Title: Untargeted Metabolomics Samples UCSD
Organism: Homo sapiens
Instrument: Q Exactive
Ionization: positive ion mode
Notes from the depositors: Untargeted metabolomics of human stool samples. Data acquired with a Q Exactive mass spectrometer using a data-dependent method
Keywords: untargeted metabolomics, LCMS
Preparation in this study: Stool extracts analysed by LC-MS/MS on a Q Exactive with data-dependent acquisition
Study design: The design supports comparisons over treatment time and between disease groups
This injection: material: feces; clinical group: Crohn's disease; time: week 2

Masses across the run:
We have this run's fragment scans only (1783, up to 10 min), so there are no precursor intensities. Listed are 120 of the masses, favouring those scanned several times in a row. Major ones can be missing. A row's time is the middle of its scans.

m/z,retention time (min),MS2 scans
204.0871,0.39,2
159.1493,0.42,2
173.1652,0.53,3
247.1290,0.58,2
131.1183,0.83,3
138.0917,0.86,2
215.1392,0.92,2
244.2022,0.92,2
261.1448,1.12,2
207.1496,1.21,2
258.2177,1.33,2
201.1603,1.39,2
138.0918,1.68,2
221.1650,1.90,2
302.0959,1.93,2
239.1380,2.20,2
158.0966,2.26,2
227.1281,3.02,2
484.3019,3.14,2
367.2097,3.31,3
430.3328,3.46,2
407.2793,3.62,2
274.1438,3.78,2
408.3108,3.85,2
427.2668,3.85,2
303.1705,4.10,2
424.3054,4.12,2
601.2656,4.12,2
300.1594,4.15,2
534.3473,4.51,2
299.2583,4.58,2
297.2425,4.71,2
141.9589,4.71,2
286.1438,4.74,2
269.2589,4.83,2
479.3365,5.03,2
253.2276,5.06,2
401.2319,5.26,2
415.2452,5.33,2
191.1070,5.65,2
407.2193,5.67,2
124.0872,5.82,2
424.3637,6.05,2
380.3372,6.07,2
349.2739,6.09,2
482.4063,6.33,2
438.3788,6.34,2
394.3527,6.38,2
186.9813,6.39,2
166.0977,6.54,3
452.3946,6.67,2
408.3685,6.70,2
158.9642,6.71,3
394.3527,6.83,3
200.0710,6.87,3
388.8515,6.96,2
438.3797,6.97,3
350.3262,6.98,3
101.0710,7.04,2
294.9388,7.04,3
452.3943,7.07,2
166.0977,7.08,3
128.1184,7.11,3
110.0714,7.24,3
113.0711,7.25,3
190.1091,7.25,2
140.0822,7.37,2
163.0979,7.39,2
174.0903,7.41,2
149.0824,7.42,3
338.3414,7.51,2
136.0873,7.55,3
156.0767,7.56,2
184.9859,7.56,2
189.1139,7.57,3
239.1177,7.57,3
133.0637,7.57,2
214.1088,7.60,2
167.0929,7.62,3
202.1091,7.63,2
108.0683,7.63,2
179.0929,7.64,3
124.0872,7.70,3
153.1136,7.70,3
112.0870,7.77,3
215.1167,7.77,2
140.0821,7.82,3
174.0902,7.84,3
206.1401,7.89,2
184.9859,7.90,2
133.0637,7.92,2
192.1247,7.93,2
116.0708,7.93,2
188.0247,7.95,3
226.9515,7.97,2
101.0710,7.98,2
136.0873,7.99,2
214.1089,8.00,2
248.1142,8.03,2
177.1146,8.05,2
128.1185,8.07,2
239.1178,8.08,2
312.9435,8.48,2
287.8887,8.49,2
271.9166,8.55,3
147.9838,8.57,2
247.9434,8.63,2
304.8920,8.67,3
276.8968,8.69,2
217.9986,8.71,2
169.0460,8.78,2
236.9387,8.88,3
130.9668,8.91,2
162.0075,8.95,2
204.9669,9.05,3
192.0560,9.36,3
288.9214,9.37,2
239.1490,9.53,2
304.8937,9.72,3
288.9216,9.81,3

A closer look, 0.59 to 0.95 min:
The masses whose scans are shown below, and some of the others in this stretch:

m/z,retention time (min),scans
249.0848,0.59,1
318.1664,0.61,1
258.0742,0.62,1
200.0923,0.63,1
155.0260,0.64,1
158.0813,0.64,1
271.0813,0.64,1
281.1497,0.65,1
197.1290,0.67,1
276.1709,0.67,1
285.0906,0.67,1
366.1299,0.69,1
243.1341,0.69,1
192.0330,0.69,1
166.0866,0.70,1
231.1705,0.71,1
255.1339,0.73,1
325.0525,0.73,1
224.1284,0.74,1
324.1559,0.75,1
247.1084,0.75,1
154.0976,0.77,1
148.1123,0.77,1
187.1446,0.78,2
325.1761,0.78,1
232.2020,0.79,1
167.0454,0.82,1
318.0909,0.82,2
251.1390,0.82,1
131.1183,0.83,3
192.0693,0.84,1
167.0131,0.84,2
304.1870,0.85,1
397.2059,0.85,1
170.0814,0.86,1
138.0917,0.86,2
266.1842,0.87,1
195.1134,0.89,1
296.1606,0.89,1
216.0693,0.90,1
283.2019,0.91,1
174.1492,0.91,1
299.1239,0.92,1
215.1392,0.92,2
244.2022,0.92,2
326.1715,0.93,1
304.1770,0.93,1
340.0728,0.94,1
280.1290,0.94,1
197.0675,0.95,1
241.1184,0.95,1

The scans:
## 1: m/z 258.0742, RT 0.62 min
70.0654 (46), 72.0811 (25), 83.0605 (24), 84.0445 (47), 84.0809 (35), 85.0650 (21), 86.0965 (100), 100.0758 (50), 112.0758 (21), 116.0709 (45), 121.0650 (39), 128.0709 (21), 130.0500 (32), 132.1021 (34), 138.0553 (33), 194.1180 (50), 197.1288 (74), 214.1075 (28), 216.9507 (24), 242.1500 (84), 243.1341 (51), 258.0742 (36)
[M+K]+ of C9H17NO5; best candidate, uncertain: pantothenic acid, CC(C)(CO)C(O)C(=O)NCCC(=O)O. This ion alone may not settle the call. (p = 0.53).
Peak formulas, by exact mass:
  70.0654: C4H8N+
  72.0811: C4H10N+
  84.0445: C4H6NO+
  84.0809: C5H10N+
  85.0650: C5H9O+
  86.0965: C5H12N+
  100.0758: C5H10NO+
  112.0758: C6H10NO+
  116.0709: C5H10NO2+
  121.0650: C8H9O+
  128.0709: C6H10NO2+
  130.0500: C5H8NO3+
  132.1021: C6H14NO2+
  138.0553: C7H8NO2+
  258.0742: C9H17KNO5+ (precursor)

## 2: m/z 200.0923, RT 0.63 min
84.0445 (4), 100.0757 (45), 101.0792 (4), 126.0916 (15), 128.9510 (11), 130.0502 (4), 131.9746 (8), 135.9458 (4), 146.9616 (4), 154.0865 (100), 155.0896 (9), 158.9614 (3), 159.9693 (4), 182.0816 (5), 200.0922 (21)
Ion formula probably C9H14NO4+. (p = 0.88). Class: Carboxylic acids and derivatives.
Peak formulas, by exact mass:
  100.0757: C5H10NO+
  126.0916: C7H12NO+ (loss of C2H2O3)
  154.0865: C8H12NO2+ (loss of CH2O2)
  182.0816: C9H12NO3+ (loss of H2O)
  200.0922: C9H14NO4+ (precursor)

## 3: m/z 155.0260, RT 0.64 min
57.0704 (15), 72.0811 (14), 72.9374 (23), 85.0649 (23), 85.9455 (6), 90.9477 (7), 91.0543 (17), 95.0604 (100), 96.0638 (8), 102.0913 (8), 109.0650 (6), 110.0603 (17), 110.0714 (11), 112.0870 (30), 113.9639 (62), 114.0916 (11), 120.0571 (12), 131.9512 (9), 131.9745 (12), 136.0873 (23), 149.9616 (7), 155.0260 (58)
Low-mass fragments fit 95.0604 C5H7N2+, 91.0543 C7H7+.

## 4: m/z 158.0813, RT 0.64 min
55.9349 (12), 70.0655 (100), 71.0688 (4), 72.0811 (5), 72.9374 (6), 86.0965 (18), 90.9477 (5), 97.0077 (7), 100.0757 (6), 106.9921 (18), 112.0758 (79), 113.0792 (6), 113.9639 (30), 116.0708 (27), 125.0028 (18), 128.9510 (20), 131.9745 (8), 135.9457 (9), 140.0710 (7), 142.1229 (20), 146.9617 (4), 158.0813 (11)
Likely N-acetylproline, CC(=O)N1CCCC1C(=O)O (C7H11NO3, [M+H]+). (p = 0.72).
Peak formulas, by exact mass:
  70.0655: C4H8N+ pyrrolinium (proline/pyrrolidine immonium)
  72.0811: C4H10N+ (loss of C3H2O3)
  86.0965: C5H12N+ (loss of C2O3)
  100.0757: C5H10NO+ (loss of C2H2O2)
  112.0758: C6H10NO+ (loss of CH2O2)
  116.0708: C5H10NO2+ (loss of C2H2O)
  140.0710: C7H10NO2+ (loss of H2O)
  158.0813: C7H12NO3+ (precursor)
Structure candidates for C7H11NO3 [M+H]+, most likely first:
  N-acetylproline, CC(=O)N1CCCC1C(=O)O (0.72)
  other (0.28)

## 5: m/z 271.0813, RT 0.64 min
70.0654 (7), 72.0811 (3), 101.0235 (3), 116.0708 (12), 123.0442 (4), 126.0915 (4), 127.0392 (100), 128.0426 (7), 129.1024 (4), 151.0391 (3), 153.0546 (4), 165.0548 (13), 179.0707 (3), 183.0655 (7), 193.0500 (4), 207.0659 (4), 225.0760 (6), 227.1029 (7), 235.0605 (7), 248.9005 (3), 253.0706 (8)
The ion is C12H15O7+. (p = 0.93).
Peak formulas, by exact mass:
  127.0392: C6H7O3+
  153.0546: C8H9O3+
  165.0548: C9H9O3+
  183.0655: C9H11O4+ (loss of C3H4O3)
  193.0500: C10H9O4+ (loss of C2H6O3)
  207.0659: C11H11O4+ (loss of CH2O2 + H2O)
  225.0760: C11H13O5+ (loss of CH2O2)
  235.0605: C12H11O5+ (loss of 2 H2O)
  253.0706: C12H13O6+ (loss of H2O)

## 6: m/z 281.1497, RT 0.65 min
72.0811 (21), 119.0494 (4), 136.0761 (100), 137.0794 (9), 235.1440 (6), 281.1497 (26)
[M+H]+ of C14H20N2O4; a weak lead is Val-Tyr, CC(C)C(N)C(=O)NC(Cc1ccc(O)cc1)C(=O)O or something close to it. (p = 0.69). Class: Carboxylic acids and derivatives.
Peak formulas, by exact mass:
  72.0811: C4H10N+
  119.0494: C8H7O+
  136.0761: C8H10NO+
  235.1440: C13H19N2O2+ (loss of CH2O2)
  281.1497: C14H21N2O4+ (precursor)
Structure candidates for C14H20N2O4 [M+H]+, most likely first:
  Val-Tyr, CC(C)C(N)C(=O)NC(Cc1ccc(O)cc1)C(=O)O (0.22)
  Tyrosyl-Valine, CC(C)C(NC(=O)C(N)Cc1ccc(O)cc1)C(=O)O (0.05)
  other (0.73)

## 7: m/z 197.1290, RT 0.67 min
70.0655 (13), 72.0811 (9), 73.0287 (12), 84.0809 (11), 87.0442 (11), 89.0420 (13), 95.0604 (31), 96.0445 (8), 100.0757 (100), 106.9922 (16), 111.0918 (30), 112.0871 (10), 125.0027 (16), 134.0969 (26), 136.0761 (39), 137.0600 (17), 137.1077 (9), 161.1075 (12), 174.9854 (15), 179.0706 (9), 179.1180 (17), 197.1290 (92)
Ion formula probably C10H17N2O2+. (p = 0.82).
Peak formulas, by exact mass:
  70.0655: C4H8N+
  72.0811: C4H10N+
  73.0287: C3H5O2+
  84.0809: C5H10N+
  87.0442: C4H7O2+
  95.0604: C5H7N2+
  96.0445: C5H6NO+
  100.0757: C5H10NO+ (loss of C5H7NO)
  111.0918: C6H11N2+ (loss of C4H6O2)
  134.0969: C9H12N+ (loss of CH5NO2)
  136.0761: C8H10NO+ (loss of C2H7NO)
  137.0600: C8H9O2+ (loss of C2H8N2)
  137.1077: C8H13N2+ (loss of C2H4O2)
  161.1075: C10H13N2+ (loss of 2 H2O)
  179.1180: C10H15N2O+ (loss of H2O)
  197.1290: C10H17N2O2+ (precursor)
Structure candidates for C10H13NO2 [M+NH4]+, most likely first:
  Salsolinol, CC1NCCc2cc(O)c(O)cc21 (0.10)
  other (0.90)

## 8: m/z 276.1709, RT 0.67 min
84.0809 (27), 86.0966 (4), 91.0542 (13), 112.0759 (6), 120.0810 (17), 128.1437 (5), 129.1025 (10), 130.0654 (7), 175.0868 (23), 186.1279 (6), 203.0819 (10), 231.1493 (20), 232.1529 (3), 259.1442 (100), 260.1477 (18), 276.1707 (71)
The ion is C15H22N3O2+. (p = 1.00).
Peak formulas, by exact mass:
  84.0809: C5H10N+
  91.0542: C7H7+
  112.0759: C6H10NO+
  120.0810: C8H10N+
  128.1437: C8H18N+
  129.1025: C6H13N2O+
  130.0654: C9H8N+
  175.0868: C10H11N2O+
  186.1279: C13H16N+ (loss of C2H6N2O2)
  203.0819: C11H11N2O2+ (loss of C4H11N)
  231.1493: C14H19N2O+ (loss of CH3NO)
  259.1442: C15H19N2O2+ (loss of NH3)
  276.1707: C15H22N3O2+ (precursor)
Structure candidates for C15H21N3O2 [M+H]+, most likely first:
  3-(4-aminobutyl)-6-benzylpiperazine-2,5-dione, NCCCCC1NC(=O)C(Cc2ccccc2)NC1=O (0.41)
  other (0.59)

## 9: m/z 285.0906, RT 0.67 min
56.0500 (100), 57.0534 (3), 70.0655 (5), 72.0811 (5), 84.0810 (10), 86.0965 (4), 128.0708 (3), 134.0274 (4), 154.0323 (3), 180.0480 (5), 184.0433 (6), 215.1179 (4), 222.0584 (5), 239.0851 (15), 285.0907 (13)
Ion C12H17N2O4S+, likely [M+H]+ of C12H16N2O4S; structure open. (p = 0.97). Class: Carboxylic acids and derivatives.
Peak formulas, by exact mass:
  56.0500: C3H6N+
  70.0655: C4H8N+
  72.0811: C4H10N+
  84.0810: C5H10N+
  86.0965: C5H12N+
  134.0274: C4H8NO2S+
  180.0480: C9H10NOS+
  184.0433: C8H10NO2S+
  222.0584: C11H12NO2S+ (loss of CH5NO2)
  239.0851: C11H15N2O2S+ (loss of CH2O2)
  285.0907: C12H17N2O4S+ (precursor)
Structure candidates for C12H16N2O4S [M+H]+, most likely first:
  CC(=O)Nc1ccc(O)c(SCCC(N)C(=O)O)c1 (in silico) (0.22)
  other (0.78)

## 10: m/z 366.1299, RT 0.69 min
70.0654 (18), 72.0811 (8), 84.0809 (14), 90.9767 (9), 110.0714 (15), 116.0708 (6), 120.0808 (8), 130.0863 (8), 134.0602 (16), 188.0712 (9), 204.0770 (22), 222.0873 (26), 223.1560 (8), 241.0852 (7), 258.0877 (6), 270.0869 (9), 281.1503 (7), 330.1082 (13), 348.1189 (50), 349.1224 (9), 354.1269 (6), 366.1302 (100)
Ion C16H20N3O7+; neutral C16H19N3O7, RDBE 9; structure open.
Peak formulas, by exact mass:
  70.0654: C4H8N+
  72.0811: C4H10N+
  84.0809: C5H10N+
  110.0714: C5H8N3+
  116.0708: C5H10NO2+
  120.0808: C8H10N+
  130.0863: C6H12NO2+
  134.0602: C8H8NO+
  188.0712: C11H10NO2+
  204.0770: C10H10N3O2+
  222.0873: C10H12N3O3+
  258.0877: C13H12N3O3+
  270.0869: C14H12N3O3+
  330.1082: C16H16N3O5+ (loss of 2 H2O)
  348.1189: C16H18N3O6+ (loss of H2O)
  366.1302: C16H20N3O7+ (precursor)

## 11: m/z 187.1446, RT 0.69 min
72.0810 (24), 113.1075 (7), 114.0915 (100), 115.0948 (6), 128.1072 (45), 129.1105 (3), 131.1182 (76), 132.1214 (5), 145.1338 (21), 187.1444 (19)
The ion is C9H19N2O2+. (p = 1.00). Class: Carboxylic acids and derivatives.
Peak formulas, by exact mass:
  72.0810: C4H10N+
  113.1075: C6H13N2+ (loss of C3H6O2)
  114.0915: C6H12NO+ (loss of C3H7NO)
  128.1072: C7H14NO+ (loss of C2H5NO)
  131.1182: C6H15N2O+ (loss of C3H4O)
  145.1338: C7H17N2O+ (loss of C2H2O)
  187.1444: C9H19N2O2+ (precursor)

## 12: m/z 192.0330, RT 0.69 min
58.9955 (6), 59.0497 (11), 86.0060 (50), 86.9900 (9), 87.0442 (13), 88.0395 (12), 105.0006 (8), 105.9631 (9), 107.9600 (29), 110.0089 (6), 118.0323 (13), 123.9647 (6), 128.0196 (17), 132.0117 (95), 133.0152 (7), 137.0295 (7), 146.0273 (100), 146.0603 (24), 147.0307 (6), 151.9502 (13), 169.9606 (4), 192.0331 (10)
Ion C6H10NO4S+, likely [M+H]+ of C6H9NO4S; structure open. (p = 0.94). Class: Carboxylic acids and derivatives.
Peak formulas, by exact mass:
  58.9955: C2H3S+
  59.0497: C3H7O+
  86.0060: C3H4NS+
  86.9900: C3H3OS+
  87.0442: C4H7O2+
  88.0395: C3H6NO2+
  105.0006: C3H5O2S+ (loss of C3H5NO2)
  118.0323: C4H8NOS+ (loss of C2H2O3)
  132.0117: C4H6NO2S+ (loss of C2H4O2)
  146.0273: C5H8NO2S+ (loss of CH2O2)
  192.0331: C6H10NO4S+ (precursor)

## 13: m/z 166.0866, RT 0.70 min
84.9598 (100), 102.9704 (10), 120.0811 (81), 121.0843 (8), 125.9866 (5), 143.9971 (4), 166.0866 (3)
Likely Phenylalanine, NC(Cc1ccccc1)C(=O)O (C9H11NO2, [M+H]+). Some main peaks are unassigned, so the spectrum may be mixed.

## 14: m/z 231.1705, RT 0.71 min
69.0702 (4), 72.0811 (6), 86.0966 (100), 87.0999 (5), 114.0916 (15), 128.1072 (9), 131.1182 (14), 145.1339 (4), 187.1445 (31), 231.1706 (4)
[M+H]+ of C11H22N2O3; a weak lead is H-Ile-Val-OH, CCC(C)C(N)C(=O)NC(C(=O)O)C(C)C or something close to it. (p = 0.54).
Peak formulas, by exact mass:
  69.0702: C5H9+
  72.0811: C4H10N+
  86.0966: C5H12N+
  114.0916: C6H12NO+
  128.1072: C7H14NO+
  131.1182: C6H15N2O+
  187.1445: C9H19N2O2+ (loss of C2H4O)
  231.1706: C11H23N2O3+ (precursor)
Structure candidates for C11H22N2O3 [M+H]+, most likely first:
  H-Ile-Val-OH, CCC(C)C(N)C(=O)NC(C(=O)O)C(C)C (0.49)
  Leucylvaline, CC(C)CC(N)C(=O)NC(C(=O)O)C(C)C (0.06)
  other (0.45)

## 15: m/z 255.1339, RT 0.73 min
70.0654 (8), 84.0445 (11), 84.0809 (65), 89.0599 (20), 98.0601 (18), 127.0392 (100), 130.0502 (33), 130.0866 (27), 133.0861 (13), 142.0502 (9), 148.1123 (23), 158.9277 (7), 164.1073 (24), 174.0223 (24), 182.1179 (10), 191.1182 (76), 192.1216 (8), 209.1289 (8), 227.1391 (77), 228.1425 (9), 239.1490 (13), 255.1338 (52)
The ion is C12H19N2O4+. (p = 0.96). Class: Carboxylic acids and derivatives.
Peak formulas, by exact mass:
  70.0654: C4H8N+
  84.0445: C4H6NO+
  84.0809: C5H10N+
  89.0599: C4H9O2+
  98.0601: C5H8NO+
  127.0392: C6H7O3+
  130.0502: C5H8NO3+
  130.0866: C6H12NO2+
  133.0861: C6H13O3+
  142.0502: C6H8NO3+
  148.1123: C10H14N+
  164.1073: C10H14NO+ (loss of C2H5NO3)
  182.1179: C10H16NO2+ (loss of C2H3NO2)
  191.1182: C11H15N2O+ (loss of CH2O2 + H2O)
  209.1289: C11H17N2O2+ (loss of CH2O2)
  227.1391: C11H19N2O3+ (loss of CO)
  255.1338: C12H19N2O4+ (precursor)

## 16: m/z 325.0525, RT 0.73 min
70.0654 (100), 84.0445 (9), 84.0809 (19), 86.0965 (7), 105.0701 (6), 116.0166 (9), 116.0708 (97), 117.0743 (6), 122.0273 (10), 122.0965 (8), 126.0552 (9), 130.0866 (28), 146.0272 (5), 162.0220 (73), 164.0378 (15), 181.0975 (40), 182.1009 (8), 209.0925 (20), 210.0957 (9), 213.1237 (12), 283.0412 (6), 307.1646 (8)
Likely N,N'-Diacetyl-L-cystine, CC(=O)NC(CSSCC(NC(C)=O)C(=O)O)C(=O)O (C10H16N2O6S2, [M+H]+). A better scan would help confirm this. (p = 0.85).
Peak formulas, by exact mass:
  70.0654: C4H8N+
  84.0445: C4H6NO+
  84.0809: C5H10N+
  86.0965: C5H12N+
  105.0701: C8H9+
  116.0166: C4H6NOS+
  116.0708: C5H10NO2+
  122.0273: C3H8NO2S+
  122.0965: C8H12N+
  126.0552: C6H8NO2+
  130.0866: C6H12NO2+
  146.0272: C5H8NO2S+
  162.0220: C5H8NO3S+ (*SCC(NC(C)=O)C(=O)O)
  164.0378: C5H10NO3S+ (*SCC(NC(C)=O)C(=O)O)
  181.0975: C9H13N2O2+
  209.0925: C10H13N2O3+
  213.1237: C10H17N2O3+
  283.0412: C8H15N2O5S2+ (loss of C2H2O)
Structure candidates for C10H16N2O6S2 [M+H]+, most likely first:
  N,N'-Diacetyl-L-cystine, CC(=O)NC(CSSCC(NC(C)=O)C(=O)O)C(=O)O (0.85)
  other (0.15)

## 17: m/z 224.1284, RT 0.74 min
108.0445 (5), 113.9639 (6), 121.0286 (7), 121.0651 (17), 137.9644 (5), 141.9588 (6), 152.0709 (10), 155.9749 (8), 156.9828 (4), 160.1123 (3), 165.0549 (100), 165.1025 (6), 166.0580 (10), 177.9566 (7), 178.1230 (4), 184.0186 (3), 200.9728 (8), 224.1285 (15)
The ion is C12H18NO3+. (p = 0.98).
Peak formulas, by exact mass:
  108.0445: C6H6NO+
  121.0286: C7H5O2+
  121.0651: C8H9O+
  152.0709: C8H10NO2+ (loss of C4H8O)
  165.0549: C9H9O3+ (loss of C3H9N)
  224.1285: C12H18NO3+ (precursor)

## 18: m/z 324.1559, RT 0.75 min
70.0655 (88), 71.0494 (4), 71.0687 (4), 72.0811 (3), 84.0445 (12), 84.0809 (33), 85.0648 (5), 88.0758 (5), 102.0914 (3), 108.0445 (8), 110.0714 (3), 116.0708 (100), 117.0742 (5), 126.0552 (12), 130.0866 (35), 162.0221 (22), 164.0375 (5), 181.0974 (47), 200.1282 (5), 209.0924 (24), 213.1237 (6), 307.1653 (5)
Ion C15H22N3O5+, likely [M+H]+ of C15H21N3O5; structure open. (p = 0.92).
Peak formulas, by exact mass:
  70.0655: C4H8N+
  71.0494: C4H7O+
  84.0445: C4H6NO+
  84.0809: C5H10N+
  85.0648: C5H9O+
  88.0758: C4H10NO+
  108.0445: C6H6NO+
  116.0708: C5H10NO2+
  126.0552: C6H8NO2+
  130.0866: C6H12NO2+
  181.0974: C9H13N2O2+
  200.1282: C10H18NO3+
  209.0924: C10H13N2O3+
  213.1237: C10H17N2O3+
Structure candidates, most likely first:
  O=C1CCC(C(=O)N2CCCC2C(=O)N2CCCC2C(=O)O)N1 as [M+H]+ (in silico) (0.23)
  Glu-Pro-Pro, NC(CCC(=O)O)C(=O)N1CCCC1C(=O)N1CCCC1C(=O)O as [M+H-H2O]+ (0.05)
  other (0.72)

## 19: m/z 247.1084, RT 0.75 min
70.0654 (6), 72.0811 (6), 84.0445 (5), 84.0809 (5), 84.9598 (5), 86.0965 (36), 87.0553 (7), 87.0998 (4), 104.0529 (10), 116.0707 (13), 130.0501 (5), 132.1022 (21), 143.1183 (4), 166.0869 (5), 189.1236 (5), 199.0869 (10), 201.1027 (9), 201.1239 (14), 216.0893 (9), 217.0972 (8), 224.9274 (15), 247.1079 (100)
Neutral losses: CH2O to 217.0972, CH2O2 to 201.1027. Low-mass fragments fit 166.0869 C9H12NO2+, 87.0553 C3H7N2O+, 84.0809 C5H10N+, 84.0445 C4H6NO+, 72.0811 C4H10N+, 70.0654 C4H8N+.

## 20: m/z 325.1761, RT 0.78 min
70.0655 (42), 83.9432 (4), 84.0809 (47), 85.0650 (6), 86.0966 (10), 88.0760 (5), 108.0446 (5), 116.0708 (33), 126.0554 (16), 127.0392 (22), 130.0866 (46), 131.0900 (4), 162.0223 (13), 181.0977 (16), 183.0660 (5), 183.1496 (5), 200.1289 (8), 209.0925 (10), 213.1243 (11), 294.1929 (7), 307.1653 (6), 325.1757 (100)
Ion formula probably C16H25N2O5+. (p = 0.86).
Peak formulas, by exact mass:
  70.0655: C4H8N+
  84.0809: C5H10N+
  85.0650: C5H9O+
  86.0966: C5H12N+
  88.0760: C4H10NO+
  108.0446: C6H6NO+
  116.0708: C5H10NO2+
  126.0554: C6H8NO2+
  127.0392: C6H7O3+
  130.0866: C6H12NO2+
  181.0977: C9H13N2O2+
  183.0660: C9H11O4+
  183.1496: C10H19N2O+
  200.1289: C10H18NO3+
  209.0925: C10H13N2O3+
  213.1243: C10H17N2O3+
  307.1653: C16H23N2O4+ (loss of H2O)
  325.1757: C16H25N2O5+ (precursor)

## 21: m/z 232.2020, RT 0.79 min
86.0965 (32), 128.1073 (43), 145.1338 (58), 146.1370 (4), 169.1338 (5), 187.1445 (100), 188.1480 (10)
Ion C11H26N3O2+, likely [M+NH4]+ of C11H22N2O2; structure open. (p = 0.90).
Peak formulas, by exact mass:
  86.0965: C5H12N+
  128.1073: C7H14NO+
  145.1338: C7H17N2O+ (loss of C4H9NO)
  169.1338: C9H17N2O+
  187.1445: C9H19N2O2+ (loss of C2H7N)

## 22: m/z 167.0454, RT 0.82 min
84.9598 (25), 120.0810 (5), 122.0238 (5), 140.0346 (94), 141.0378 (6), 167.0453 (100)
Ion C7H7N2O3+, likely [M+H]+ of C7H6N2O3; structure open. (p = 0.99).
Peak formulas, by exact mass:
  122.0238: C6H4NO2+ (loss of CH3NO)
  140.0346: C6H6NO3+ (loss of HCN)
  167.0453: C7H7N2O3+ (precursor)
Structure candidates for C7H6N2O3 [M+H]+, most likely first:
  6-carbamoylpyridine-2-carboxylic acid, NC(=O)c1cccc(C(=O)O)n1 (0.12)
  2-carbamoylpyridine-4-carboxylic acid, NC(=O)c1cc(C(=O)O)ccn1 (0.08)
  other (0.80)

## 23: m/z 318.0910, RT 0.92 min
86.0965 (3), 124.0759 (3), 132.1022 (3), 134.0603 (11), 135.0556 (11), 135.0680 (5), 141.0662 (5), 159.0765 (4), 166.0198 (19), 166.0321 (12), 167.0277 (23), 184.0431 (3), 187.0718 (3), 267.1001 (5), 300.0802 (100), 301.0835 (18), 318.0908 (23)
Ion C15H16N3O3S+, likely [M+H]+ of C15H15N3O3S; structure open. (p = 0.86).
Peak formulas, by exact mass:
  134.0603: C8H8NO+
  135.0556: C7H7N2O+
  141.0662: C6H9N2O2+
  159.0765: C6H11N2O3+
  166.0198: C7H6N2OS+•
  166.0321: C8H8NOS+
  167.0277: C7H7N2OS+
  300.0802: C15H14N3O2S+ (loss of H2O)
  318.0908: C15H16N3O3S+ (precursor)
Structure candidates for C15H15N3O3S [M+H]+, most likely first:
  Cc1c(CSc2nc3ccc(O)cc3[nH]2)[nH]cc(CO)c1=O (in silico) (0.10)
  other (0.90)

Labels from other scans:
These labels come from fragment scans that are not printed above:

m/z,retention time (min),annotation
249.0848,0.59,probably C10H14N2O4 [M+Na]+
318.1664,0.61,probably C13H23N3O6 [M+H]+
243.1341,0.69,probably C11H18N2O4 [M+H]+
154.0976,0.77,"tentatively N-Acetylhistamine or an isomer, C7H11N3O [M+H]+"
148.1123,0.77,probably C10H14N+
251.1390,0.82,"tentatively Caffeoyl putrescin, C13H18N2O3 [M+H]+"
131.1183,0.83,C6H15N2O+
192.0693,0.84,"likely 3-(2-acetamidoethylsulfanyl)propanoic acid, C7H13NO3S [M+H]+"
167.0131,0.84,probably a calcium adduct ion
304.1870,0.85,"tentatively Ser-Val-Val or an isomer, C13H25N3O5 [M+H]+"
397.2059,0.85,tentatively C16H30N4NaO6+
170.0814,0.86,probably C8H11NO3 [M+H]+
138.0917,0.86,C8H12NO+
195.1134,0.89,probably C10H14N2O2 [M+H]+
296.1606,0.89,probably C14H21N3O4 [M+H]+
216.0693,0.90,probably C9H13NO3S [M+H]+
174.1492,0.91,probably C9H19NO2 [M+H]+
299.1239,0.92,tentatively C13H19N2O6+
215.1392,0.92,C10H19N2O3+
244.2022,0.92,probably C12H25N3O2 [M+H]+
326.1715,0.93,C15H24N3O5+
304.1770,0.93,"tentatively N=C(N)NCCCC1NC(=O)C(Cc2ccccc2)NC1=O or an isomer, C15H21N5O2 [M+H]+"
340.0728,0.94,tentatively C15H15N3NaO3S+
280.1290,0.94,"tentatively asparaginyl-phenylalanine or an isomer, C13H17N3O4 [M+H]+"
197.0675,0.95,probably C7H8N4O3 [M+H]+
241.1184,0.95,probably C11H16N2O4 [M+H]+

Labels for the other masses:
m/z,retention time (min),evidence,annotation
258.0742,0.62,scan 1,"tentatively pantothenic acid, C9H17NO5 [M+K]+"
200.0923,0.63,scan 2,tentatively C9H14NO4+
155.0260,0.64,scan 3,unknown
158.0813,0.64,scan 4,"likely N-acetylproline, C7H11NO3 [M+H]+"
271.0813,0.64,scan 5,C12H15O7+
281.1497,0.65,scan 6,"tentatively Val-Tyr or an isomer, C14H20N2O4 [M+H]+"
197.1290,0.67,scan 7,tentatively C10H17N2O2+
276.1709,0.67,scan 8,C15H22N3O2+
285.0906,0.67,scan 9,probably C12H16N2O4S [M+H]+
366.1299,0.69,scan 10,C16H20N3O7+
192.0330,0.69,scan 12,probably C6H9NO4S [M+H]+
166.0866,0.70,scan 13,"likely Phenylalanine, C9H11NO2 [M+H]+ (the spectrum may be mixed)"
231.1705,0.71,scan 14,"tentatively H-Ile-Val-OH or an isomer, C11H22N2O3 [M+H]+"
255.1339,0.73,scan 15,C12H19N2O4+
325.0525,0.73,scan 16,"likely N,N'-Diacetyl-L-cystine, C10H16N2O6S2 [M+H]+"
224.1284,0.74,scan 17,C12H18NO3+
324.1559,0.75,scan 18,probably C15H21N3O5 [M+H]+
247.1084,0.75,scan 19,unknown
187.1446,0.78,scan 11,C9H19N2O2+
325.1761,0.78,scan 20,tentatively C16H25N2O5+
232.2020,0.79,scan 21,probably C11H22N2O2 [M+NH4]+
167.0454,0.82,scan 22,probably C7H6N2O3 [M+H]+
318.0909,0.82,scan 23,probably C15H15N3O3S [M+H]+
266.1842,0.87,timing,probably [M+Na]+ of the molecule that gives 244.2022 (C12H25N3O2)
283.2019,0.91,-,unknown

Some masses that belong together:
- At 0.92 min, 2 masses probably come from one molecule, C12H25N3O2: 244.2022 [M+H]+ and 266.1842 [M+Na]+.